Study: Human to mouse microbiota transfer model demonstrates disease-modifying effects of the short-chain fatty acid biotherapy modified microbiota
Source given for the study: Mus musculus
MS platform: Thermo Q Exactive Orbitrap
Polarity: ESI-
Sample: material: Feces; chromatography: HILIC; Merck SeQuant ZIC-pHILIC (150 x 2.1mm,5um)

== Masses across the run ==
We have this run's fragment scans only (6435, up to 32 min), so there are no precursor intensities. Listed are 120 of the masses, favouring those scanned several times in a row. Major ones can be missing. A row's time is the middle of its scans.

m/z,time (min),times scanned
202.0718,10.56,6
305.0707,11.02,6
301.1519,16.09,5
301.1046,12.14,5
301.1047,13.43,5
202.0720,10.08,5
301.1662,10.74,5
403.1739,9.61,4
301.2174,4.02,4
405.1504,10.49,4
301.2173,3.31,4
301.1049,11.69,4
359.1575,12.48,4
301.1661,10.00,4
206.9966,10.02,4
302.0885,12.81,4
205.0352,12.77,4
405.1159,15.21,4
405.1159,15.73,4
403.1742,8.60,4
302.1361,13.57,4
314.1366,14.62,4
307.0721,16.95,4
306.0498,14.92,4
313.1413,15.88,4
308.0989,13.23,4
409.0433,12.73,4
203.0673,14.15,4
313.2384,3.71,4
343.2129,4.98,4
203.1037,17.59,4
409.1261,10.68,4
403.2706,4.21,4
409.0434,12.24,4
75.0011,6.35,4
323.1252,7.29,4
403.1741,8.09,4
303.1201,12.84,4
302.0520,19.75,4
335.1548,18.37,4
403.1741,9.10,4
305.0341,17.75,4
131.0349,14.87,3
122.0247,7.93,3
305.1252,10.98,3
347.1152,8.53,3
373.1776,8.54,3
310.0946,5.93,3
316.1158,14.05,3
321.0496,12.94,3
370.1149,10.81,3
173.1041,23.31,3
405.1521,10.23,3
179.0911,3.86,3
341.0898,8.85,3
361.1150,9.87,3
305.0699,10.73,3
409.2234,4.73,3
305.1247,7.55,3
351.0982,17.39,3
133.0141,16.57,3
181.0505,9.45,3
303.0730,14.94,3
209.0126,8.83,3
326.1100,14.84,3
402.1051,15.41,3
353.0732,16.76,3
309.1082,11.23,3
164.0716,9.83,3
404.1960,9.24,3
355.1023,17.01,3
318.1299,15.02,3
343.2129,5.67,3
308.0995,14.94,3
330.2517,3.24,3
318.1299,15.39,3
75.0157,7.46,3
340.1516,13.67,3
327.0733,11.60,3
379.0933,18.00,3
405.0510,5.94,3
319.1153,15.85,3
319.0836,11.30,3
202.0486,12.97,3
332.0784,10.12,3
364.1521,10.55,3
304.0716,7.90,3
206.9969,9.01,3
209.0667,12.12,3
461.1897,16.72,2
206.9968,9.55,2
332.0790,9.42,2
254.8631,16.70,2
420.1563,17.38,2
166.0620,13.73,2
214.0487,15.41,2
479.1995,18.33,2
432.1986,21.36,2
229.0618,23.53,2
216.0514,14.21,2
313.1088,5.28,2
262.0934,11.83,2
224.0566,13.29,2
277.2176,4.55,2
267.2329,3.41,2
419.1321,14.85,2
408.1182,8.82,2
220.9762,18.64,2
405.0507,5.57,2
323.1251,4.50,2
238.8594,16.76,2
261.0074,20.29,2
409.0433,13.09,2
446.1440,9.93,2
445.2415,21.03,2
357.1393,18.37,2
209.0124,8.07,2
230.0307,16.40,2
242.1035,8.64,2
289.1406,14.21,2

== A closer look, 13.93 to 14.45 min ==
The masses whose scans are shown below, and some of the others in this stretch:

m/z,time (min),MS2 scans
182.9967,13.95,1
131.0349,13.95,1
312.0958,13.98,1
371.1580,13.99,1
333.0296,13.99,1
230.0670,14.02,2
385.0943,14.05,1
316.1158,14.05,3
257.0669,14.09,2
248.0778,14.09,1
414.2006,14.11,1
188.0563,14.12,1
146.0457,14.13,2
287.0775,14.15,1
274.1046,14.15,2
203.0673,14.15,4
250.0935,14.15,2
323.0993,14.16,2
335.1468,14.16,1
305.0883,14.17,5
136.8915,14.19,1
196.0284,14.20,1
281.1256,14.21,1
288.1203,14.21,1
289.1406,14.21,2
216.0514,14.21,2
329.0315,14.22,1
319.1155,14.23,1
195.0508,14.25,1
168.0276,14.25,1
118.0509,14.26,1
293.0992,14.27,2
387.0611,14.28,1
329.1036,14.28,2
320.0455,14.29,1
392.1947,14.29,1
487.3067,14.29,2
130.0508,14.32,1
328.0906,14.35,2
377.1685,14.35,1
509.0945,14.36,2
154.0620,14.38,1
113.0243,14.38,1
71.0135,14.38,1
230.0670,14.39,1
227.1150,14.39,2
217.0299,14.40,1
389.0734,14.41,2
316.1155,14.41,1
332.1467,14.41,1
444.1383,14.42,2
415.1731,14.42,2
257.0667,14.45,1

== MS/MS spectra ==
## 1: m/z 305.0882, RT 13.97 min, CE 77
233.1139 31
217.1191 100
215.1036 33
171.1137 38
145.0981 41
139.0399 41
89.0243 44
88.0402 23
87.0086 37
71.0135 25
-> Ion formula C12H17O9-; adduct and structure open. This ion alone may not settle the call. Some main peaks are unassigned, so the spectrum may be mixed. The spectrum may be mixed.

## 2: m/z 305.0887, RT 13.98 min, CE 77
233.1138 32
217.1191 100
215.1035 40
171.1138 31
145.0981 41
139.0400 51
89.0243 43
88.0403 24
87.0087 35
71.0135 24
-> Small ions: 171.1138 C8H15N2O2-, 145.0981 C6H13N2O2-, 139.0400 C7H7O3-, 89.0243 C3H5O3-, 88.0403 C3H6NO2-, 87.0087 C3H3O3-, 71.0135 C3H3O2-. Possible markers: 89.0243 (lactate). The spectrum may be mixed.

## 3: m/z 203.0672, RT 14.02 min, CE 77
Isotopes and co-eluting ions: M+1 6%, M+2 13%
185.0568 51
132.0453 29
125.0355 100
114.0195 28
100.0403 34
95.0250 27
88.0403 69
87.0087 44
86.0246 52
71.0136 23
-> Ion C7H11N2O5-, likely [M-H]- of C7H12N2O5; structure open.
Peaks:
- 185.0568 C7H9N2O4- (H2O lost)
- 125.0355 C5H5N2O2- (C2H6O3 lost)
- 114.0195 C4H4NO3- (C3H7NO2 lost)
- 100.0403 C4H6NO2-
- 95.0250 C4H3N2O-
- 88.0403 C3H6NO2-
- 87.0087 C3H3O3-
- 86.0246 C3H4NO2-
- 71.0136 C3H3O2-

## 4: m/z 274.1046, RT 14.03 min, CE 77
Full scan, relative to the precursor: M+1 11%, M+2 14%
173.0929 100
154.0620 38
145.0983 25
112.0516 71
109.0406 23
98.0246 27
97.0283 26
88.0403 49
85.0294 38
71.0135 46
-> Best ion formula, uncertain: C10H16N3O6-. This spectrum alone may not be enough to confirm it.
Peaks:
- 173.0929 C7H13N2O3-
- 154.0620 C6H8N3O2-
- 145.0983 C6H13N2O2-
- 112.0516 C4H6N3O-
- 109.0406 C5H5N2O-
- 98.0246 C4H4NO2-
- 97.0283 C3H3N3O-•
- 88.0403 C3H6NO2-
- 85.0294 C4H5O2-
- 71.0135 C3H3O2-
Ranked candidates for C10H17N3O6 [M-H]-:
- Gln-Glu, NC(=O)CCC(N)C(=O)NC(CCC(=O)O)C(=O)O: 0.23
- Ala-Gly-Glu, CC(N)C(=O)NCC(=O)NC(CCC(=O)O)C(=O)O: 0.05
- not listed: 0.72

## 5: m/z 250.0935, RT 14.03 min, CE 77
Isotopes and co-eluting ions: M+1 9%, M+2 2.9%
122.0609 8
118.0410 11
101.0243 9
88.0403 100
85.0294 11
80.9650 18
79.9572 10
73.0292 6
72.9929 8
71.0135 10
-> Ion C9H16NO7-, likely [M-H]- of C9H17NO7; structure open.
Peaks:
- 122.0609 C7H8NO-
- 101.0243 C4H5O3-
- 88.0403 C3H6NO2-
- 85.0294 C4H5O2-
- 73.0292 C3H5O2-
- 72.9929 C2HO3-
- 71.0135 C3H3O2-

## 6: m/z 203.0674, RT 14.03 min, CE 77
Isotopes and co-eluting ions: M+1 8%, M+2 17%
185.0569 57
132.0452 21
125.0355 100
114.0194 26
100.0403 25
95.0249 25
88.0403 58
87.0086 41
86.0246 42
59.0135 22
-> Ion C7H11N2O5-, likely [M-H]- of C7H12N2O5; structure open.
Peaks:
- 185.0569 C7H9N2O4- (H2O lost)
- 125.0355 C5H5N2O2- (C2H6O3 lost)
- 114.0194 C4H4NO3- (C3H7NO2 lost)
- 100.0403 C4H6NO2-
- 95.0249 C4H3N2O-
- 88.0403 C3H6NO2-
- 87.0086 C3H3O3-
- 86.0246 C3H4NO2-
- 59.0135 C2H3O2-

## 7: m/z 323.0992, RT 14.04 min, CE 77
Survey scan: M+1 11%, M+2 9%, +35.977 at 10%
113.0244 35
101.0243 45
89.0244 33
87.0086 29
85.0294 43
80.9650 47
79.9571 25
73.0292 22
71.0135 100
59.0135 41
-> Ion C12H19O10-, likely [M-H]- of C12H20O10; structure open.
Peaks:
- 113.0244 C5H5O3-
- 101.0243 C4H5O3-
- 89.0244 C3H5O3-
- 87.0086 C3H3O3-
- 85.0294 C4H5O2-
- 73.0292 C3H5O2-
- 71.0135 C3H3O2-
- 59.0135 C2H3O2-

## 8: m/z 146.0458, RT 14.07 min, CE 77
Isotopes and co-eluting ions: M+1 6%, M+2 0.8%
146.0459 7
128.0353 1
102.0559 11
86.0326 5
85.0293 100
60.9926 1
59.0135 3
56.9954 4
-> Ion formula C5H8NO4-; adduct and structure open.
Peaks:
- 146.0459 precursor
- 102.0559 C4H8NO2- (CO2 lost)
- 85.0293 C4H5O2- (CH3NO2 lost)

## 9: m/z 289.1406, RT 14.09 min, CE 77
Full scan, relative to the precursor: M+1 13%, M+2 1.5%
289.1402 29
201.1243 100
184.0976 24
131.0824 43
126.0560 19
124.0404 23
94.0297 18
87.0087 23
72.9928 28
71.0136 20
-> Ion formula C12H21N2O6-; adduct and structure open.
Peaks:
- 289.1402 precursor
- 201.1243 C9H17N2O3- (C3H4O3 lost)
- 184.0976 C9H14NO3-
- 131.0824 C5H11N2O2-
- 126.0560 C6H8NO2-
- 124.0404 C6H6NO2-
- 94.0297 C5H4NO-
- 87.0087 C3H3O3-
- 72.9928 C2HO3-
- 71.0136 C3H3O2-

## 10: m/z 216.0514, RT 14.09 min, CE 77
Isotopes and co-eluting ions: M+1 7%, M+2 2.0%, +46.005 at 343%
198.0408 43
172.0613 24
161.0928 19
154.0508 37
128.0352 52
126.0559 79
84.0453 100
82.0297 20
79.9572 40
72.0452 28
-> Ion formula C8H10NO6-; adduct and structure open. Likely class: Carboxylic acids and derivatives.
Peaks:
- 198.0408 C8H8NO5- (H2O lost)
- 172.0613 C7H10NO4- (CO2 lost)
- 154.0508 C7H8NO3- (CH2O3 lost)
- 128.0352 C5H6NO3- (C3H4O3 lost)
- 126.0559 C6H8NO2- (C2H2O4 lost)
- 84.0453 C4H6NO-
- 82.0297 C4H4NO-
- 72.0452 C3H6NO-

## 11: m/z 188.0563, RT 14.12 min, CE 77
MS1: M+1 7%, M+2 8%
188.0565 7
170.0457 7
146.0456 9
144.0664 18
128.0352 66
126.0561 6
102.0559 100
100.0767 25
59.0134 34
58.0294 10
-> N-acetyl-dl-glutamic acid, C7H11NO5, [M-H]-, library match (level 2). SMILES O=C(O)C(CCC(=O)O)NC(C)=O.
Peaks:
- 188.0565 precursor
- 170.0457 C7H8NO4- (H2O lost)
- 146.0456 C5H8NO4- (C2H2O lost)
- 144.0664 C6H10NO3- (CO2 lost)
- 128.0352 C5H6NO3- (piece *CC(NC(C)=O)C(=O)O)
- 126.0561 C6H8NO2- (CH2O3 lost)
- 102.0559 C4H8NO2- (C3H2O3 lost)
- 100.0767 C5H10NO- (C2O4 lost)
- 59.0134 C2H3O2- acetate or sugar cross-ring ion
- 58.0294 C2H4NO-

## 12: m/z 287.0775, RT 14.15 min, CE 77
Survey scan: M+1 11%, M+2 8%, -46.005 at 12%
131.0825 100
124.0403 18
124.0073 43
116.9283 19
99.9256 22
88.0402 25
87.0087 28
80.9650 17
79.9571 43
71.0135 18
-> Small ions: 131.0825 C5H11N2O2-, 124.0403 C6H6NO2-, 88.0402 C3H6NO2-, 87.0087 C3H3O3-, 71.0135 C3H3O2-.

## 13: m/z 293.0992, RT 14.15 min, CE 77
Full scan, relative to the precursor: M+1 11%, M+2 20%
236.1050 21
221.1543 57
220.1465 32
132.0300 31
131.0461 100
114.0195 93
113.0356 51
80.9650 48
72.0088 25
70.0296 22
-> Ion C10H17N2O8-, likely [M-H]- of C10H18N2O8; structure open.
Peaks:
- 132.0300 C4H6NO4-
- 131.0461 C4H7N2O3-
- 114.0195 C4H4NO3-
- 113.0356 C4H5N2O2-
- 72.0088 C2H2NO2-
- 70.0296 C3H4NO-

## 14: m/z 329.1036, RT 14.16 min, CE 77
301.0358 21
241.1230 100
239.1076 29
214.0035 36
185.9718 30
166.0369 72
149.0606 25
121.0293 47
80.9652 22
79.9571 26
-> No confident match or formula. The spectrum may be mixed.

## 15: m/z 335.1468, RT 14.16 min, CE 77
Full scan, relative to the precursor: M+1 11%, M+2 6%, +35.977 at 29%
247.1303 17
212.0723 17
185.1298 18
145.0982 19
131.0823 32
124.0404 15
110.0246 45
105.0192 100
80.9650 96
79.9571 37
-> Best ion formula, uncertain: C13H23N2O8-. This ion alone may not settle the call.
Peaks:
- 247.1303 C10H19N2O5- (C3H4O3 lost)
- 185.1298 C9H17N2O2-
- 145.0982 C6H13N2O2-
- 131.0823 C5H11N2O2-
- 124.0404 C6H6NO2-
- 110.0246 C5H4NO2-
- 105.0192 C3H5O4-

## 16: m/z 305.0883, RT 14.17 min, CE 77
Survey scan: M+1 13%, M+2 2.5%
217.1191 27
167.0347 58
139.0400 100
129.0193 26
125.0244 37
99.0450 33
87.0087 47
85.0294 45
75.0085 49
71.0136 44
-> Neutral losses: C6H12O6 to 125.0244. Ranked ion formulas (unconfirmed): C12H17O9- 0.61. Top candidate: [M-H]- of C12H18O9. Assuming C12H17O9-: assigned product ions: 167.0347 C8H7O4-, 139.0400 C7H7O3-, 129.0193 C5H5O4-, 125.0244 C6H5O3-, 99.0450 C5H7O2-, 87.0087 C3H3O3-, 85.0294 C4H5O2-, 75.0085 C2H3O3-, 71.0136 C3H3O2-.

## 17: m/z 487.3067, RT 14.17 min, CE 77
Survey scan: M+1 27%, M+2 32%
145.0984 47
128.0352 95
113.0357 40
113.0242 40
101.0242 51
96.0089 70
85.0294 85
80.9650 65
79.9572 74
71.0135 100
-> Small ions: 145.0984 C6H13N2O2-, 128.0352 C5H6NO3-, 113.0357 C4H5N2O2-, 113.0242 C5H5O3-, 101.0242 C4H5O3-, 96.0089 C4H2NO2-, 85.0294 C4H5O2-, 71.0135 C3H3O2-. Possible markers: 113.0242 (hexuronic acid or hexose fragment).

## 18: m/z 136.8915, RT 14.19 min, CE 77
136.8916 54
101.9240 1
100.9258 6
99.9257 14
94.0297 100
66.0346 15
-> No confident match or formula.

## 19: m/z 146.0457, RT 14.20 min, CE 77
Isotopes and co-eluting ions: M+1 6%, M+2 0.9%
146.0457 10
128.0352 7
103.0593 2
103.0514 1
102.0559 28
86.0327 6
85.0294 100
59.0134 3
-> Ion C5H8NO4-, likely [M-H]- of C5H9NO4; structure open.
Peaks:
- 146.0457 precursor
- 128.0352 C5H6NO3- (H2O lost)
- 102.0559 C4H8NO2- (CO2 lost)
- 85.0294 C4H5O2- (CH3NO2 lost)
Ranked candidates for C5H9NO4 [M-H]-:
- 3-Aminopentanedioic acid, NC(CC(=O)O)CC(=O)O: 0.11
- threo-beta-Methylaspartic acid, CC(C(=O)O)C(N)C(=O)O: 0.05
- not listed: 0.84

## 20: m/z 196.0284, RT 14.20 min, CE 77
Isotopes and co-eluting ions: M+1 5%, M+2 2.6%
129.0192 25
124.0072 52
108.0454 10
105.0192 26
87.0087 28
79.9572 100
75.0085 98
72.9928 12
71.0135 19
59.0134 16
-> [M-H]- of C5H11NO5S, probably Tauropine, CC(NCCS(=O)(=O)O)C(=O)O.
Peaks:
- 129.0192 C5H5O4-
- 124.0072 C2H6NO3S- taurine
- 105.0192 C3H5O4- (C2H5NOS lost)
- 87.0087 C3H3O3-
- 75.0085 C2H3O3-
- 72.9928 C2HO3-
- 71.0135 C3H3O2-
- 59.0134 C2H3O2- acetate or sugar cross-ring ion
Ranked candidates for C5H11NO5S [M-H]-:
- Tauropine, CC(NCCS(=O)(=O)O)C(=O)O: 0.75
- not listed: 0.25

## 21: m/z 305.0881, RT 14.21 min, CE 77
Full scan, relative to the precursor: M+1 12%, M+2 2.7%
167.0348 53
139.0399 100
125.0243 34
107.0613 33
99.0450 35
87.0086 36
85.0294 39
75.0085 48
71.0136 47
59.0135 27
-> Best ion formula, uncertain: C12H17O9-. This ion alone may not settle the call.
Peaks:
- 167.0348 C8H7O4-
- 139.0399 C7H7O3-
- 125.0243 C6H5O3-
- 99.0450 C5H7O2-
- 87.0086 C3H3O3-
- 85.0294 C4H5O2-
- 75.0085 C2H3O3-
- 71.0136 C3H3O2-
- 59.0135 C2H3O2-

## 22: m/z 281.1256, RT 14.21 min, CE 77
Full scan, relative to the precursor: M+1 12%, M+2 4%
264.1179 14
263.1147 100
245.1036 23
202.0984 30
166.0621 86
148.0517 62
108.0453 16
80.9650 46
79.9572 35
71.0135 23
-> Best ion formula, uncertain: C12H17N4O4-.
Peaks:
- 263.1147 C12H15N4O3- (H2O lost)
- 245.1036 C12H13N4O2- (2 H2O lost)
- 202.0984 C11H12N3O- (CH5NO3 lost)
- 166.0621 C7H8N3O2-
- 148.0517 C7H6N3O-
- 108.0453 C6H6NO-
- 71.0135 C3H3O2-

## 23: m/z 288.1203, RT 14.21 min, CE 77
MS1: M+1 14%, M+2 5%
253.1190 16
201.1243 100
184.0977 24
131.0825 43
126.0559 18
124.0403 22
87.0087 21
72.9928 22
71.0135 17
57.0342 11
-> Ranked ion formulas (unconfirmed): C11H18N3O6- 0.56. Top candidate: [M-H]- of C11H19N3O6. Assuming C11H18N3O6-: fragments: 201.1243 C9H17N2O3-, 184.0977 C9H14NO3-, 131.0825 C5H11N2O2-, 126.0559 C6H8NO2-, 124.0403 C6H6NO2-, 87.0087 C3H3O3-, 72.9928 C2HO3-, 71.0135 C3H3O2-, 57.0342 C3H5O-.

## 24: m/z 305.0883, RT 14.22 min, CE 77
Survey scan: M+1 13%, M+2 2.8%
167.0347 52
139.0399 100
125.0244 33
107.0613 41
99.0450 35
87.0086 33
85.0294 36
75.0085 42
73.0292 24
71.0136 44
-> Best ion formula, uncertain: C12H17O9-. This ion alone may not settle the call.
Peaks:
- 167.0347 C8H7O4-
- 139.0399 C7H7O3-
- 125.0244 C6H5O3-
- 99.0450 C5H7O2-
- 87.0086 C3H3O3-
- 85.0294 C4H5O2-
- 75.0085 C2H3O3-
- 73.0292 C3H5O2-
- 71.0136 C3H3O2-

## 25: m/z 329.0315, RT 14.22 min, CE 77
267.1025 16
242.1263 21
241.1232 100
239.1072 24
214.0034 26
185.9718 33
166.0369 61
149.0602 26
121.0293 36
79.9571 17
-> Unassigned. The spectrum may be mixed.

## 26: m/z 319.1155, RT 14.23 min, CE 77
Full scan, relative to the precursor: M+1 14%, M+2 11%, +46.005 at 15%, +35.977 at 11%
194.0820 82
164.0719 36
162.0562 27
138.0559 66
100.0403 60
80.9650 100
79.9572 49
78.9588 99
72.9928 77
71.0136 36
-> Small ions: 138.0559 C7H8NO2-, 100.0403 C4H6NO2-, 72.9928 C2HO3-, 71.0136 C3H3O2-.

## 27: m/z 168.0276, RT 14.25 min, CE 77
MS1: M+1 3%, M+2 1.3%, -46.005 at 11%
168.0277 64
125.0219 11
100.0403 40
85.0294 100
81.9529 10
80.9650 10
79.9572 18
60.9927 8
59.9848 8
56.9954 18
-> Best ion formula, uncertain: C5H7NNaO4-. This ion alone may not settle the call.
Peaks:
- 168.0277 precursor
- 125.0219 C4H6NaO3- (HNCO lost)
- 100.0403 C4H6NO2- (CHNaO2 lost)
- 85.0294 C4H5O2- (CH2NNaO2 lost)
- 60.9927 CHO3-
- 56.9954 H2NaO2-

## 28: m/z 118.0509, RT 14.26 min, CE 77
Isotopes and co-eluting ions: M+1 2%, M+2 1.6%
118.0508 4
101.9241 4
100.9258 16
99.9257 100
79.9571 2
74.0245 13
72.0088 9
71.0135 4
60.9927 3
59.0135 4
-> Ion formula C4H8NO3-; adduct and structure open.

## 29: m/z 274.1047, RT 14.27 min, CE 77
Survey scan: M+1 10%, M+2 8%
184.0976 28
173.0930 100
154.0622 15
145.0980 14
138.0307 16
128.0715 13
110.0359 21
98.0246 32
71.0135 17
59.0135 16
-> Ranked ion formulas (unconfirmed): C10H16N3O6- 0.85. Top candidate: [M-H]- of C10H17N3O6. Assuming C10H16N3O6-: assigned product ions: 184.0976 C9H14NO3-, 173.0930 C7H13N2O3-, 154.0622 C6H8N3O2-, 145.0980 C6H13N2O2-, 138.0307 C5H4N3O2-, 128.0715 C6H10NO2-, 110.0359 C4H4N3O-, 98.0246 C4H4NO2-, 71.0135 C3H3O2-, 59.0135 C2H3O2-.

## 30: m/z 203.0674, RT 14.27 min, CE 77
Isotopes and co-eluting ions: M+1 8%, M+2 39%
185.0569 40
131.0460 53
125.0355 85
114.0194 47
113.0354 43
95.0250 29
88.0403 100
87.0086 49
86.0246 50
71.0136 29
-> Ion C7H11N2O5-, likely [M-H]- of C7H12N2O5; structure open.
Peaks:
- 185.0569 C7H9N2O4- (H2O lost)
- 131.0460 C4H7N2O3- (C3H4O2 lost)
- 125.0355 C5H5N2O2- (C2H6O3 lost)
- 114.0194 C4H4NO3- (C3H7NO2 lost)
- 113.0354 C4H5N2O2- (C3H6O3 lost)
- 95.0250 C4H3N2O-
- 88.0403 C3H6NO2-
- 87.0086 C3H3O3-
- 86.0246 C3H4NO2-
- 71.0136 C3H3O2-

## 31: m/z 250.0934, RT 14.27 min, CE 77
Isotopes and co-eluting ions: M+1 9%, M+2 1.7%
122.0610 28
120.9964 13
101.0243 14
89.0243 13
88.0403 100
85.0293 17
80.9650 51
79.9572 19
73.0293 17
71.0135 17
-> Ion C9H16NO7-, likely [M-H]- of C9H17NO7; structure open.
Peaks:
- 122.0610 C7H8NO-
- 101.0243 C4H5O3-
- 89.0243 C3H5O3-
- 88.0403 C3H6NO2-
- 85.0293 C4H5O2-
- 73.0293 C3H5O2-
- 71.0135 C3H3O2-

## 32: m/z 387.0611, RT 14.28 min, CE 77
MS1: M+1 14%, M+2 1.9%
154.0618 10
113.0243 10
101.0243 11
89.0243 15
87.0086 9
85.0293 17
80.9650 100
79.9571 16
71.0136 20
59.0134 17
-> Ion C12H19O12S-, likely [M-H]- of C12H20O12S; structure open.
Peaks:
- 113.0243 C5H5O3-
- 101.0243 C4H5O3-
- 89.0243 C3H5O3-
- 87.0086 C3H3O3-
- 85.0293 C4H5O2-
- 80.9650 HO3S-
- 71.0136 C3H3O2-
- 59.0134 C2H3O2-

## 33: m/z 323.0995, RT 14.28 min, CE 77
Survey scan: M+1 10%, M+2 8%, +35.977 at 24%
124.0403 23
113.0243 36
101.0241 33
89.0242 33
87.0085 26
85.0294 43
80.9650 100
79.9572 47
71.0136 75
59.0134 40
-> Best ion formula, uncertain: C12H19O10-.
Peaks:
- 113.0243 C5H5O3-
- 101.0241 C4H5O3-
- 89.0242 C3H5O3-
- 87.0085 C3H3O3-
- 85.0294 C4H5O2-
- 71.0136 C3H3O2-
- 59.0134 C2H3O2-

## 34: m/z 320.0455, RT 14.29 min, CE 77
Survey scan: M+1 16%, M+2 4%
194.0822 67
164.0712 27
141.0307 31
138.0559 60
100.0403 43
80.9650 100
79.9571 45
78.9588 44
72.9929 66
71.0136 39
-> Small ions: 141.0307 C5H5N2O3-, 138.0559 C7H8NO2-, 100.0403 C4H6NO2-, 72.9929 C2HO3-, 71.0136 C3H3O2-.

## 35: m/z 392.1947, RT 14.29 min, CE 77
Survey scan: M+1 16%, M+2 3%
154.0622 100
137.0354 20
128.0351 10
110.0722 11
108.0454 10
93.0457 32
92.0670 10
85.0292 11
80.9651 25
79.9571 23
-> Small ions: 154.0622 C6H8N3O2-, 128.0351 C5H6NO3-, 110.0722 C5H8N3-, 108.0454 C6H6NO-, 93.0457 C5H5N2-, 85.0292 C4H5O2-.

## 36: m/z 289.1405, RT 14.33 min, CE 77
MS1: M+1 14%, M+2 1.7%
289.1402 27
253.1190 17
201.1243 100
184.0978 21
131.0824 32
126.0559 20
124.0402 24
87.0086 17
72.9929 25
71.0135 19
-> Ion formula C12H21N2O6-; adduct and structure open.
Peaks:
- 289.1402 precursor
- 253.1190 C12H17N2O4- (2 H2O lost)
- 201.1243 C9H17N2O3- (C3H4O3 lost)
- 184.0978 C9H14NO3-
- 131.0824 C5H11N2O2-
- 126.0559 C6H8NO2-
- 124.0402 C6H6NO2-
- 87.0086 C3H3O3-
- 72.9929 C2HO3-
- 71.0135 C3H3O2-

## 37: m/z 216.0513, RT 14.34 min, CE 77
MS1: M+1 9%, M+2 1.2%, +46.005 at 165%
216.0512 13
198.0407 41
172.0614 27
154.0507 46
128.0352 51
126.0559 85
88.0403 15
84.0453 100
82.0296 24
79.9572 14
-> Best ion formula, uncertain: C8H10NO6-. This ion alone may not settle the call.
Peaks:
- 216.0512 precursor
- 198.0407 C8H8NO5- (H2O lost)
- 172.0614 C7H10NO4- (CO2 lost)
- 154.0507 C7H8NO3- (CH2O3 lost)
- 128.0352 C5H6NO3- (C3H4O3 lost)
- 126.0559 C6H8NO2- (C2H2O4 lost)
- 88.0403 C3H6NO2-
- 84.0453 C4H6NO-
- 82.0296 C4H4NO-

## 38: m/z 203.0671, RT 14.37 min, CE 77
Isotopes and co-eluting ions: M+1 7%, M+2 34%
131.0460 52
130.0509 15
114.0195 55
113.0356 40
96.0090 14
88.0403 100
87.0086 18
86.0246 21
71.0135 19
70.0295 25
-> Ion formula C7H11N2O5-; adduct and structure open.
Peaks:
- 131.0460 C4H7N2O3- (C3H4O2 lost)
- 130.0509 C5H8NO3- (C2H3NO2 lost)
- 114.0195 C4H4NO3- (C3H7NO2 lost)
- 113.0356 C4H5N2O2- (C3H6O3 lost)
- 96.0090 C4H2NO2-
- 88.0403 C3H6NO2-
- 87.0086 C3H3O3-
- 86.0246 C3H4NO2-
- 71.0135 C3H3O2-
- 70.0295 C3H4NO-

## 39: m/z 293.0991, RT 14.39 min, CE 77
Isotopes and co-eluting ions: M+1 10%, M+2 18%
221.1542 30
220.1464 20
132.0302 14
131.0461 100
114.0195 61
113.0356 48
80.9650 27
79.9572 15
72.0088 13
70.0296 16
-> Ion C10H17N2O8-, likely [M-H]- of C10H18N2O8; structure open.
Peaks:
- 132.0302 C4H6NO4-
- 131.0461 C4H7N2O3-
- 114.0195 C4H4NO3-
- 113.0356 C4H5N2O2-
- 72.0088 C2H2NO2-
- 70.0296 C3H4NO-

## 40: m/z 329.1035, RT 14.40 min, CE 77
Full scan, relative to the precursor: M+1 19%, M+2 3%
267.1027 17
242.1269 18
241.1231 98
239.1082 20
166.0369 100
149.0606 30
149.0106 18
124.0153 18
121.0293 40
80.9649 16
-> Not annotated.

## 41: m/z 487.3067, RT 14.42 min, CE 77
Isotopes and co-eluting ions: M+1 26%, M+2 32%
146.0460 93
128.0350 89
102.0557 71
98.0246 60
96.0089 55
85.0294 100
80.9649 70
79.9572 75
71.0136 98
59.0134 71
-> Small ions: 146.0460 C5H8NO4-, 128.0350 C5H6NO3-, 102.0557 C4H8NO2-, 98.0246 C4H4NO2-, 96.0089 C4H2NO2-, 85.0294 C4H5O2-, 71.0136 C3H3O2-, 59.0134 C2H3O2-.

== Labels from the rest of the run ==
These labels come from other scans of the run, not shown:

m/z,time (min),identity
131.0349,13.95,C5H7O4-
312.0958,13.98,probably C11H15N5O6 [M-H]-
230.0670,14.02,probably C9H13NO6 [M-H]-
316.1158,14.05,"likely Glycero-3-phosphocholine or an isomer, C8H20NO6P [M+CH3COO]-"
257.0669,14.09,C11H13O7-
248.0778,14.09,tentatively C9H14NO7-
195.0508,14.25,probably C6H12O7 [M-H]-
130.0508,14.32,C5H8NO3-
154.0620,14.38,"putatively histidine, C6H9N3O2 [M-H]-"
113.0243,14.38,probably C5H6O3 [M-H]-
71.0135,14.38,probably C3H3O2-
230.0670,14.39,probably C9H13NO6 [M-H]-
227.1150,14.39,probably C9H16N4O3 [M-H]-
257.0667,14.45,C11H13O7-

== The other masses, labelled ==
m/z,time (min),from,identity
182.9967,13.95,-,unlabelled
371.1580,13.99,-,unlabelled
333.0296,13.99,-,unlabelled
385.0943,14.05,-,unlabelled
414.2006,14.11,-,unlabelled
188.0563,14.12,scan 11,"putatively N-acetyl-dl-glutamic acid, C7H11NO5 [M-H]-"
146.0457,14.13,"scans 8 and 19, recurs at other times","probably C5H9NO4 [M-H]- (perhaps background, or a peak's tail)"
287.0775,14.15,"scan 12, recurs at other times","unlabelled (perhaps background, or a peak's tail)"
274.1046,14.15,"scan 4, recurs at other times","tentatively C10H16N3O6- (perhaps background, or a peak's tail)"
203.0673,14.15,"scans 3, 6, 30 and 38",probably C7H12N2O5 [M-H]-
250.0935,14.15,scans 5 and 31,probably C9H17NO7 [M-H]-
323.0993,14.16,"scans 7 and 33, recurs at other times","probably C12H20O10 [M-H]- (perhaps background, or a peak's tail)"
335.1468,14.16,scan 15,tentatively C13H23N2O8-
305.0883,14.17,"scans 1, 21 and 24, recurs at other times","probably C12H17O9- (the spectrum may be mixed) (perhaps background, or a peak's tail)"
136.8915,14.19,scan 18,unlabelled
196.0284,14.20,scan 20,"likely Tauropine, C5H11NO5S [M-H]-"
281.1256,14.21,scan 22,tentatively C12H17N4O4-
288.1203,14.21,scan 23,unlabelled
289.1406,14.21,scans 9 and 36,C12H21N2O6-
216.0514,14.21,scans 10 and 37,C8H10NO6-
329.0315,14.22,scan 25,unlabelled
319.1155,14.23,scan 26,unlabelled
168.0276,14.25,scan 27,tentatively C5H7NNaO4-
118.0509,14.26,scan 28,probably C4H8NO3-
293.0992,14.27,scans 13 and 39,probably C10H18N2O8 [M-H]-
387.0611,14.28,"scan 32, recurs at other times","probably C12H20O12S [M-H]- (perhaps background, or a peak's tail)"
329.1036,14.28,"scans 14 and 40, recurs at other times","unlabelled (perhaps background, or a peak's tail)"
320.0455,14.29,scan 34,unlabelled
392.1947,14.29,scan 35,unlabelled
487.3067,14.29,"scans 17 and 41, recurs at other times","unlabelled (perhaps background, or a peak's tail)"
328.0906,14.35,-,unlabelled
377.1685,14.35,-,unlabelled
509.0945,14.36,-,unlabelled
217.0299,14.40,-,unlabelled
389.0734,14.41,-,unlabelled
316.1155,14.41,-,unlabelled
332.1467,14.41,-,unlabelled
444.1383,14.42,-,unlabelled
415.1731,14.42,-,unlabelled